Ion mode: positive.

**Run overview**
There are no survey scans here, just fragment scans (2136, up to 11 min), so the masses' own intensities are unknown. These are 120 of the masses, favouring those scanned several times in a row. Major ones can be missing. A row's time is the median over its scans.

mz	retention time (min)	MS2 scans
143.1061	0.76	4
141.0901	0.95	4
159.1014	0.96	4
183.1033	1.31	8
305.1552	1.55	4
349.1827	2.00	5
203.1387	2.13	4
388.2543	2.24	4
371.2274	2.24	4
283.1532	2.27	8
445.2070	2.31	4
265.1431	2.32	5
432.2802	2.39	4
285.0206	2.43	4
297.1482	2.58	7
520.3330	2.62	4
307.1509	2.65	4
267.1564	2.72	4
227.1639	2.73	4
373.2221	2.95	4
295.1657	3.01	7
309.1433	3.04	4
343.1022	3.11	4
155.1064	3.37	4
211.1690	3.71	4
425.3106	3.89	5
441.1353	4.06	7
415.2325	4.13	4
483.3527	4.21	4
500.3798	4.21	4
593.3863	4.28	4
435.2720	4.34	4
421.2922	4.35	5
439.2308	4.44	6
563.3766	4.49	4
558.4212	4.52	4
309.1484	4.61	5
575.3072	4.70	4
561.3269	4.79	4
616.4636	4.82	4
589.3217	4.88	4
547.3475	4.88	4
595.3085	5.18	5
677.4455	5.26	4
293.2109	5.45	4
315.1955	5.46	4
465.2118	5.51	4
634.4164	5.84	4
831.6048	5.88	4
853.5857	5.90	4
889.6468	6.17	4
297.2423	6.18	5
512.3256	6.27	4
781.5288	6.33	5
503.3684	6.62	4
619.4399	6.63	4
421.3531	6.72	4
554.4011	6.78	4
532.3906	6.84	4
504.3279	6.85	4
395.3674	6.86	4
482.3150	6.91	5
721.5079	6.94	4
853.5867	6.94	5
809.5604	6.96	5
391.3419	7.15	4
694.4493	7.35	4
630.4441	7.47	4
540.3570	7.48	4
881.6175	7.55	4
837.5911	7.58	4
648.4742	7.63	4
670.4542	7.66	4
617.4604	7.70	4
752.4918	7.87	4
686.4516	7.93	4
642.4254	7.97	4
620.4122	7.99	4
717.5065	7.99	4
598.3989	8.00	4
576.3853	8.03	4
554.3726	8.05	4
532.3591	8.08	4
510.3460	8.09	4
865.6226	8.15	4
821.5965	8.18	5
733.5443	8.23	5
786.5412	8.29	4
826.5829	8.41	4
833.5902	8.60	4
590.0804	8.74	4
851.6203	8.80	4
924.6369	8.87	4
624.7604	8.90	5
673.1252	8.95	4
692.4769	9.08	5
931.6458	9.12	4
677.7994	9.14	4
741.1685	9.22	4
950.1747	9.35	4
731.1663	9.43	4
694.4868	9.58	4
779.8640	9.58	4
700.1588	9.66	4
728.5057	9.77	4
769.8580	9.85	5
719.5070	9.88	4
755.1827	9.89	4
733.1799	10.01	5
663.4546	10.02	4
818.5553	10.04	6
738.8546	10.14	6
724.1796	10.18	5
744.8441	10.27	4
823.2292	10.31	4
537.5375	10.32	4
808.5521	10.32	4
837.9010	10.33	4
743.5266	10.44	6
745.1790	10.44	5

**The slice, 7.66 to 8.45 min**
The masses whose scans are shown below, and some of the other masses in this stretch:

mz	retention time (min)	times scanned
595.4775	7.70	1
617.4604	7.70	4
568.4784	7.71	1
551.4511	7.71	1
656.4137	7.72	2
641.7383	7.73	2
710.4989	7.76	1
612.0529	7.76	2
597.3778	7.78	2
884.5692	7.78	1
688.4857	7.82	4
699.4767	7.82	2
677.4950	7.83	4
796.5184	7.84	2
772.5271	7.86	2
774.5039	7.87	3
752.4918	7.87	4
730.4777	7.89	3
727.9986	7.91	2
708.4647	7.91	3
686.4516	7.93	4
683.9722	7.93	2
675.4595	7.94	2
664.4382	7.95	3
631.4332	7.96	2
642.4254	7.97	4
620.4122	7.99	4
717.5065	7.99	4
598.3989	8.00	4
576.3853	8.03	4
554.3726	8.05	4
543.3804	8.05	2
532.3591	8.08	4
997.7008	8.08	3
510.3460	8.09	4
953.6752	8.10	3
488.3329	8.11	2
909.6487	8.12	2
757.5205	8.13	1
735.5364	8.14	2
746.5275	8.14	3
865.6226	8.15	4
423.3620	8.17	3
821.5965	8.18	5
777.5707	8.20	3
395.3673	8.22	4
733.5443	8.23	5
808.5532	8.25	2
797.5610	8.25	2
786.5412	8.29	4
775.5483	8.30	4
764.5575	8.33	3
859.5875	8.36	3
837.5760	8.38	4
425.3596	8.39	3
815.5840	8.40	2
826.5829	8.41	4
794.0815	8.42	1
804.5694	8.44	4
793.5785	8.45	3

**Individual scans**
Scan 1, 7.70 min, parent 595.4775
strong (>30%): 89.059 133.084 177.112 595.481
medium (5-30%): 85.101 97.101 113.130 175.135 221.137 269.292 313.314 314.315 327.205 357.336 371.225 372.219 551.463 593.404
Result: By mass alone: 97.101 C7H13+, 89.059 C4H9O2+, 85.101 C6H13+. Commonly read as 89.059 (polyethylene glycol unit), though other structures fit.

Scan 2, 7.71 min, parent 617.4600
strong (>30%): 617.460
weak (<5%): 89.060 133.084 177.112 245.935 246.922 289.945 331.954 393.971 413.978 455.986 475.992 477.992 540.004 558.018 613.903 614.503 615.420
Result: Best ion formula, uncertain: C32H66NaO9+. Another ion of the same compound would help confirm this.

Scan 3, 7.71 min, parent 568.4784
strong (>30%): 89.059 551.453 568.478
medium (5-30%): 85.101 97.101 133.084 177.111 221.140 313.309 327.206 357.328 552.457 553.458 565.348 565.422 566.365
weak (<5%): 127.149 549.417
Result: Best ion formula, uncertain: C30H66NO8+. Another ion of the same compound would help confirm this.

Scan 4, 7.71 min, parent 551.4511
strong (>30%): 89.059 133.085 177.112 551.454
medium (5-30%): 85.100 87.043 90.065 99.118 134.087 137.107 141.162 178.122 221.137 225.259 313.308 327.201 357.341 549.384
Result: By mass alone: 137.107 C8H13N2+, 89.059 C4H9O2+. Commonly read as 89.059 (polyethylene glycol unit), though other structures fit.

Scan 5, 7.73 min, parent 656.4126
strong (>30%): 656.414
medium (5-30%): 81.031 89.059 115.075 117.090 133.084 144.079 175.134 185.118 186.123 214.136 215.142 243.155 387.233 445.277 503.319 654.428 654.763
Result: By mass alone: 89.059 C4H9O2+. Commonly read as 89.059 (polyethylene glycol unit), though other structures fit.

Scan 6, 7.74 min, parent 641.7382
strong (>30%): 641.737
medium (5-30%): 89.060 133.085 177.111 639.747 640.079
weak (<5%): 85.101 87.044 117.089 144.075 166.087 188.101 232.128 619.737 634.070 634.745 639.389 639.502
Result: By mass alone: 89.060 C4H9O2+, 87.044 C4H7O2+, 85.101 C6H13+. Commonly read as 89.060 (polyethylene glycol unit), though other structures fit.

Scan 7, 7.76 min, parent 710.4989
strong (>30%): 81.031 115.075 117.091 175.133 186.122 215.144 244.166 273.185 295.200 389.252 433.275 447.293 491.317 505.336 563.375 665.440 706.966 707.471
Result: Losses from the precursor: C2H7N to 665.440.

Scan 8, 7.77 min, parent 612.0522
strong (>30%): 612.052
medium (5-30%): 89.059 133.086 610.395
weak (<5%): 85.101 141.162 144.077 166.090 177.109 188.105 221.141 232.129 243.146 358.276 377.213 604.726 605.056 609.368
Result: By mass alone: 133.086 C6H13O3+, 89.059 C4H9O2+, 85.101 C6H13+. Commonly read as 133.086 (polyethylene glycol unit), 89.059 (polyethylene glycol unit), though other structures fit.

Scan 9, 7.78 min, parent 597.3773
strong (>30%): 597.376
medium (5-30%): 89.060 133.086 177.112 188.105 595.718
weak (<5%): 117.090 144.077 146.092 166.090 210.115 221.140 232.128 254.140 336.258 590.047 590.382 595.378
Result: By mass alone: 146.092 C5H12N3O2+, 133.086 C6H13O3+, 89.060 C4H9O2+. Commonly read as 133.086 (polyethylene glycol unit), 89.060 (polyethylene glycol unit), though other structures fit.

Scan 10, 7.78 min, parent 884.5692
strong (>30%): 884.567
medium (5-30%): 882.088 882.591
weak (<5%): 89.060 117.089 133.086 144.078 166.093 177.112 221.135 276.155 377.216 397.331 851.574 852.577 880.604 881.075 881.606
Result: By mass alone: 133.086 C6H13O3+, 89.060 C4H9O2+.

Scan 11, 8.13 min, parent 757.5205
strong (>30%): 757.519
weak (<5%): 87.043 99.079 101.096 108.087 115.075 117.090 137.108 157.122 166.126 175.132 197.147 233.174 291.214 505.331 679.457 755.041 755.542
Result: By mass alone: 157.122 C9H17O2+, 115.075 C6H11O2+.

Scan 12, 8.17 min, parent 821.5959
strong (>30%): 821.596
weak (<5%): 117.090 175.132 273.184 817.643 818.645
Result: Best ion formula, uncertain: C42H86NaO13+. Another ion of the same compound would help confirm this.

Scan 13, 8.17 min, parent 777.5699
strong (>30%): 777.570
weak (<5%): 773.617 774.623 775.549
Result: Best ion formula, uncertain: C40H82NaO12+. Another ion of the same compound would help confirm this.

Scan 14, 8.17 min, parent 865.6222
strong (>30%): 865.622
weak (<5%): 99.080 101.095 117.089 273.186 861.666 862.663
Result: Best ion formula, uncertain: C44H90NaO14+. Another ion of the same compound would help confirm this.

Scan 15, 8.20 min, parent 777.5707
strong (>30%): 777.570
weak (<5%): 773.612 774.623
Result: Best ion formula, uncertain: C40H82NaO12+. Another ion of the same compound would help confirm this.

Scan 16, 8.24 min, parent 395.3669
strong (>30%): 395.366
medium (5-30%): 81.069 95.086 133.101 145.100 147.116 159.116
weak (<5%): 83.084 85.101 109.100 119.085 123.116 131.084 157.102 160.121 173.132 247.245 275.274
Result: Fragments: 147.116 C11H15+, 133.101 C10H13+, 95.086 C7H11+, 81.069 C6H9+. Best ion formula, uncertain: C29H47+.
Structure candidates, most likely first:
Ikshusterol, CCC(CCC(C)C1CCC2C3C(O)C=C4CC(O)CCC4(C)C3CCC12C)C(C)C as [M+H-2H2O]+ (0.19)
Stigmast-4-ene-3,6-diol, CCC(CCC(C)C1CCC2C3CC(O)C4=CC(O)CCC4(C)C3CCC12C)C(C)C as [M+H-2H2O]+ (0.04)
CCC(CCC(C)C1CCC2C3C=CC4=CC=CCC4(C)C3CCC12C)C(C)C as [M+H]+ (0.04)
not listed (0.73)

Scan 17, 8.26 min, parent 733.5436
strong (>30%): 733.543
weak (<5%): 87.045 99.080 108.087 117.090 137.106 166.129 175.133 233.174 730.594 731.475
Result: [M+Na]+ of C38H78O11; a weak lead is CCCCCCCCCCCCCCCCCCOCCOCCOCCOCCOCCOCCOCCOCCOCCOCCO or something close to it. Another ion of the same compound would help confirm this.

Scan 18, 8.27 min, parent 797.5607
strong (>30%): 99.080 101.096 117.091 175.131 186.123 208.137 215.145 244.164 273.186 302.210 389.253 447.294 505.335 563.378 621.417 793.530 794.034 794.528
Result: By mass alone: 117.091 C6H13O2+, 101.096 C6H13O+.

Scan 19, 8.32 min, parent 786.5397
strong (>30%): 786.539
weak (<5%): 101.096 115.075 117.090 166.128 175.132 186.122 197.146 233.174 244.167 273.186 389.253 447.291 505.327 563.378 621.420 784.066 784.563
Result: Best ion formula, uncertain: C46H77NO7P+. This scan alone may not settle the call.

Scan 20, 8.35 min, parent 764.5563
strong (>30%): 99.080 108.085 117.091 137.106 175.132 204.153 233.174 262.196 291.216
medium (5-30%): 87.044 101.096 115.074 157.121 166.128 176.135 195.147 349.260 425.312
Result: A weak lead: PC O-36:6, C44H78NO7P, [M+H]+. This scan alone may not settle the call.

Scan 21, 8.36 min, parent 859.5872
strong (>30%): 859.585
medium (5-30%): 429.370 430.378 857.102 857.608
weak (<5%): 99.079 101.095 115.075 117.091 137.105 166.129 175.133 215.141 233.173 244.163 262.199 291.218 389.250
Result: By mass alone: 117.091 C6H13O2+, 115.075 C6H11O2+.

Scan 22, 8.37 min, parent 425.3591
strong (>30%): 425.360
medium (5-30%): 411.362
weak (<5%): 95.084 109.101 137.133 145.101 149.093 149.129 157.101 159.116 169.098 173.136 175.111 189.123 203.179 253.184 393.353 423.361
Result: Best ion formula, uncertain: C24H50NaO4+. Another ion of the same compound would help confirm this.

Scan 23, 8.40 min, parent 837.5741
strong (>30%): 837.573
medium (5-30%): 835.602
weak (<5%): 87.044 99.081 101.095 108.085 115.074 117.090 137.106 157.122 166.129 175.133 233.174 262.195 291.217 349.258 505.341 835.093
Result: By mass alone: 157.122 C9H17O2+, 87.044 C4H7O2+.

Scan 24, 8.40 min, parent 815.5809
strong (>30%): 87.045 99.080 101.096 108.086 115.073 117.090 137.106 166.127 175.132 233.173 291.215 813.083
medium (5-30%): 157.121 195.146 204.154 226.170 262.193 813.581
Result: By mass alone: 101.096 C6H13O+, 99.080 C6H11O+, 87.045 C4H7O2+.

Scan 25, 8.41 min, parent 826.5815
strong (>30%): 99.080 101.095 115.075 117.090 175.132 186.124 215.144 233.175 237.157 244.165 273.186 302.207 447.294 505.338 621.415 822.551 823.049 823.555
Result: By mass alone: 115.075 C6H11O2+, 99.080 C6H11O+.

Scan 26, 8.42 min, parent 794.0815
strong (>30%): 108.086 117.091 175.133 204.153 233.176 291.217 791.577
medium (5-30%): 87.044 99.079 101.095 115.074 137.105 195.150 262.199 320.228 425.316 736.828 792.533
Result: By mass alone: 117.091 C6H13O2+, 87.044 C4H7O2+.

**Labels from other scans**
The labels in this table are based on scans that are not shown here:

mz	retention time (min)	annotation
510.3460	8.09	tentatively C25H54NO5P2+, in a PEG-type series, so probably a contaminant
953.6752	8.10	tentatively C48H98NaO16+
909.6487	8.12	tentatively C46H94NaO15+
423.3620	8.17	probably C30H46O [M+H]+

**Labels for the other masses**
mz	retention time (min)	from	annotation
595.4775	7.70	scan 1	unknown
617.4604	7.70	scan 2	tentatively C32H66NaO9+
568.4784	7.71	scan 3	tentatively C30H66NO8+
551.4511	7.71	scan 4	unknown
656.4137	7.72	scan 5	unknown
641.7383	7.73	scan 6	unknown
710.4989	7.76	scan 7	unknown
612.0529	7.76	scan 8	unknown
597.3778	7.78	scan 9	unknown
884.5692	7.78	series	probably a PEG-type polymer or detergent, one of a series with steps of C2H4O
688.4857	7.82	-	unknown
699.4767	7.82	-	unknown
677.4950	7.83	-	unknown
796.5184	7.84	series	probably a PEG-type polymer or detergent, one of a series with steps of C2H4O
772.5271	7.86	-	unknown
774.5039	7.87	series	probably a PEG-type polymer or detergent, one of a series with steps of C2H4O
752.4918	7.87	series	probably a PEG-type polymer or detergent, one of a series with steps of C2H4O
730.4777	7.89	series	probably a PEG-type polymer or detergent, one of a series with steps of C2H4O
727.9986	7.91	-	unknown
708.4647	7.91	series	probably a PEG-type polymer or detergent, one of a series with steps of C2H4O
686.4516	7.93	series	probably a PEG-type polymer or detergent, one of a series with steps of C2H4O
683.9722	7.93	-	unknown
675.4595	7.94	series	probably a PEG-type polymer or detergent, one of a series with steps of C2H4O
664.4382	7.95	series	probably a PEG-type polymer or detergent, one of a series with steps of C2H4O
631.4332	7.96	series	probably a PEG-type polymer or detergent, one of a series with steps of C2H4O
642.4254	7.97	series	probably a PEG-type polymer or detergent, one of a series with steps of C2H4O
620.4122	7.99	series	probably a PEG-type polymer or detergent, one of a series with steps of C2H4O
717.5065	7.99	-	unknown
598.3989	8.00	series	probably a PEG-type polymer or detergent, one of a series with steps of C2H4O
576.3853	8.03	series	probably a PEG-type polymer or detergent, one of a series with steps of C2H4O
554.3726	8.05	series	probably a PEG-type polymer or detergent, one of a series with steps of C2H4O
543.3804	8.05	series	probably a PEG-type polymer or detergent, one of a series with steps of C2H4O
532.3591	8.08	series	probably a PEG-type polymer or detergent, one of a series with steps of C2H4O
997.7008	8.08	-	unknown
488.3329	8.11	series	probably a PEG-type polymer or detergent, one of a series with steps of C2H4O
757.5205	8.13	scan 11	unknown
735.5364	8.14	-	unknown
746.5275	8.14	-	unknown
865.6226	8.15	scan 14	tentatively C44H90NaO14+
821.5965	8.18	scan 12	tentatively C42H86NaO13+
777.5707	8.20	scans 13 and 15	tentatively C40H82NaO12+
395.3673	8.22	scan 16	tentatively C29H47+
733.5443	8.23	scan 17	tentatively CCCCCCCCCCCCCCCCCCOCCOCCOCCOCCOCCOCCOCCOCCOCCOCCO or an isomer, C38H78O11 [M+Na]+, usually a lab contaminant
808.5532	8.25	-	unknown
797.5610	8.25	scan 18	unknown
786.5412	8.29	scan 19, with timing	tentatively C46H77NO7P+, though it may just be [M+Na]+ of the molecule that gives 764.5575 (tentatively PC O-36:6)
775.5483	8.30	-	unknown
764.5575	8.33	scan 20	tentatively PC O-36:6, C44H78NO7P [M+H]+
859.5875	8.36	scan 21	unknown
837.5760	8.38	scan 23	unknown
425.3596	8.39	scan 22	tentatively C24H50NaO4+
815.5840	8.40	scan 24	unknown
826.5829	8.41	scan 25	unknown
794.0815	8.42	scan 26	unknown
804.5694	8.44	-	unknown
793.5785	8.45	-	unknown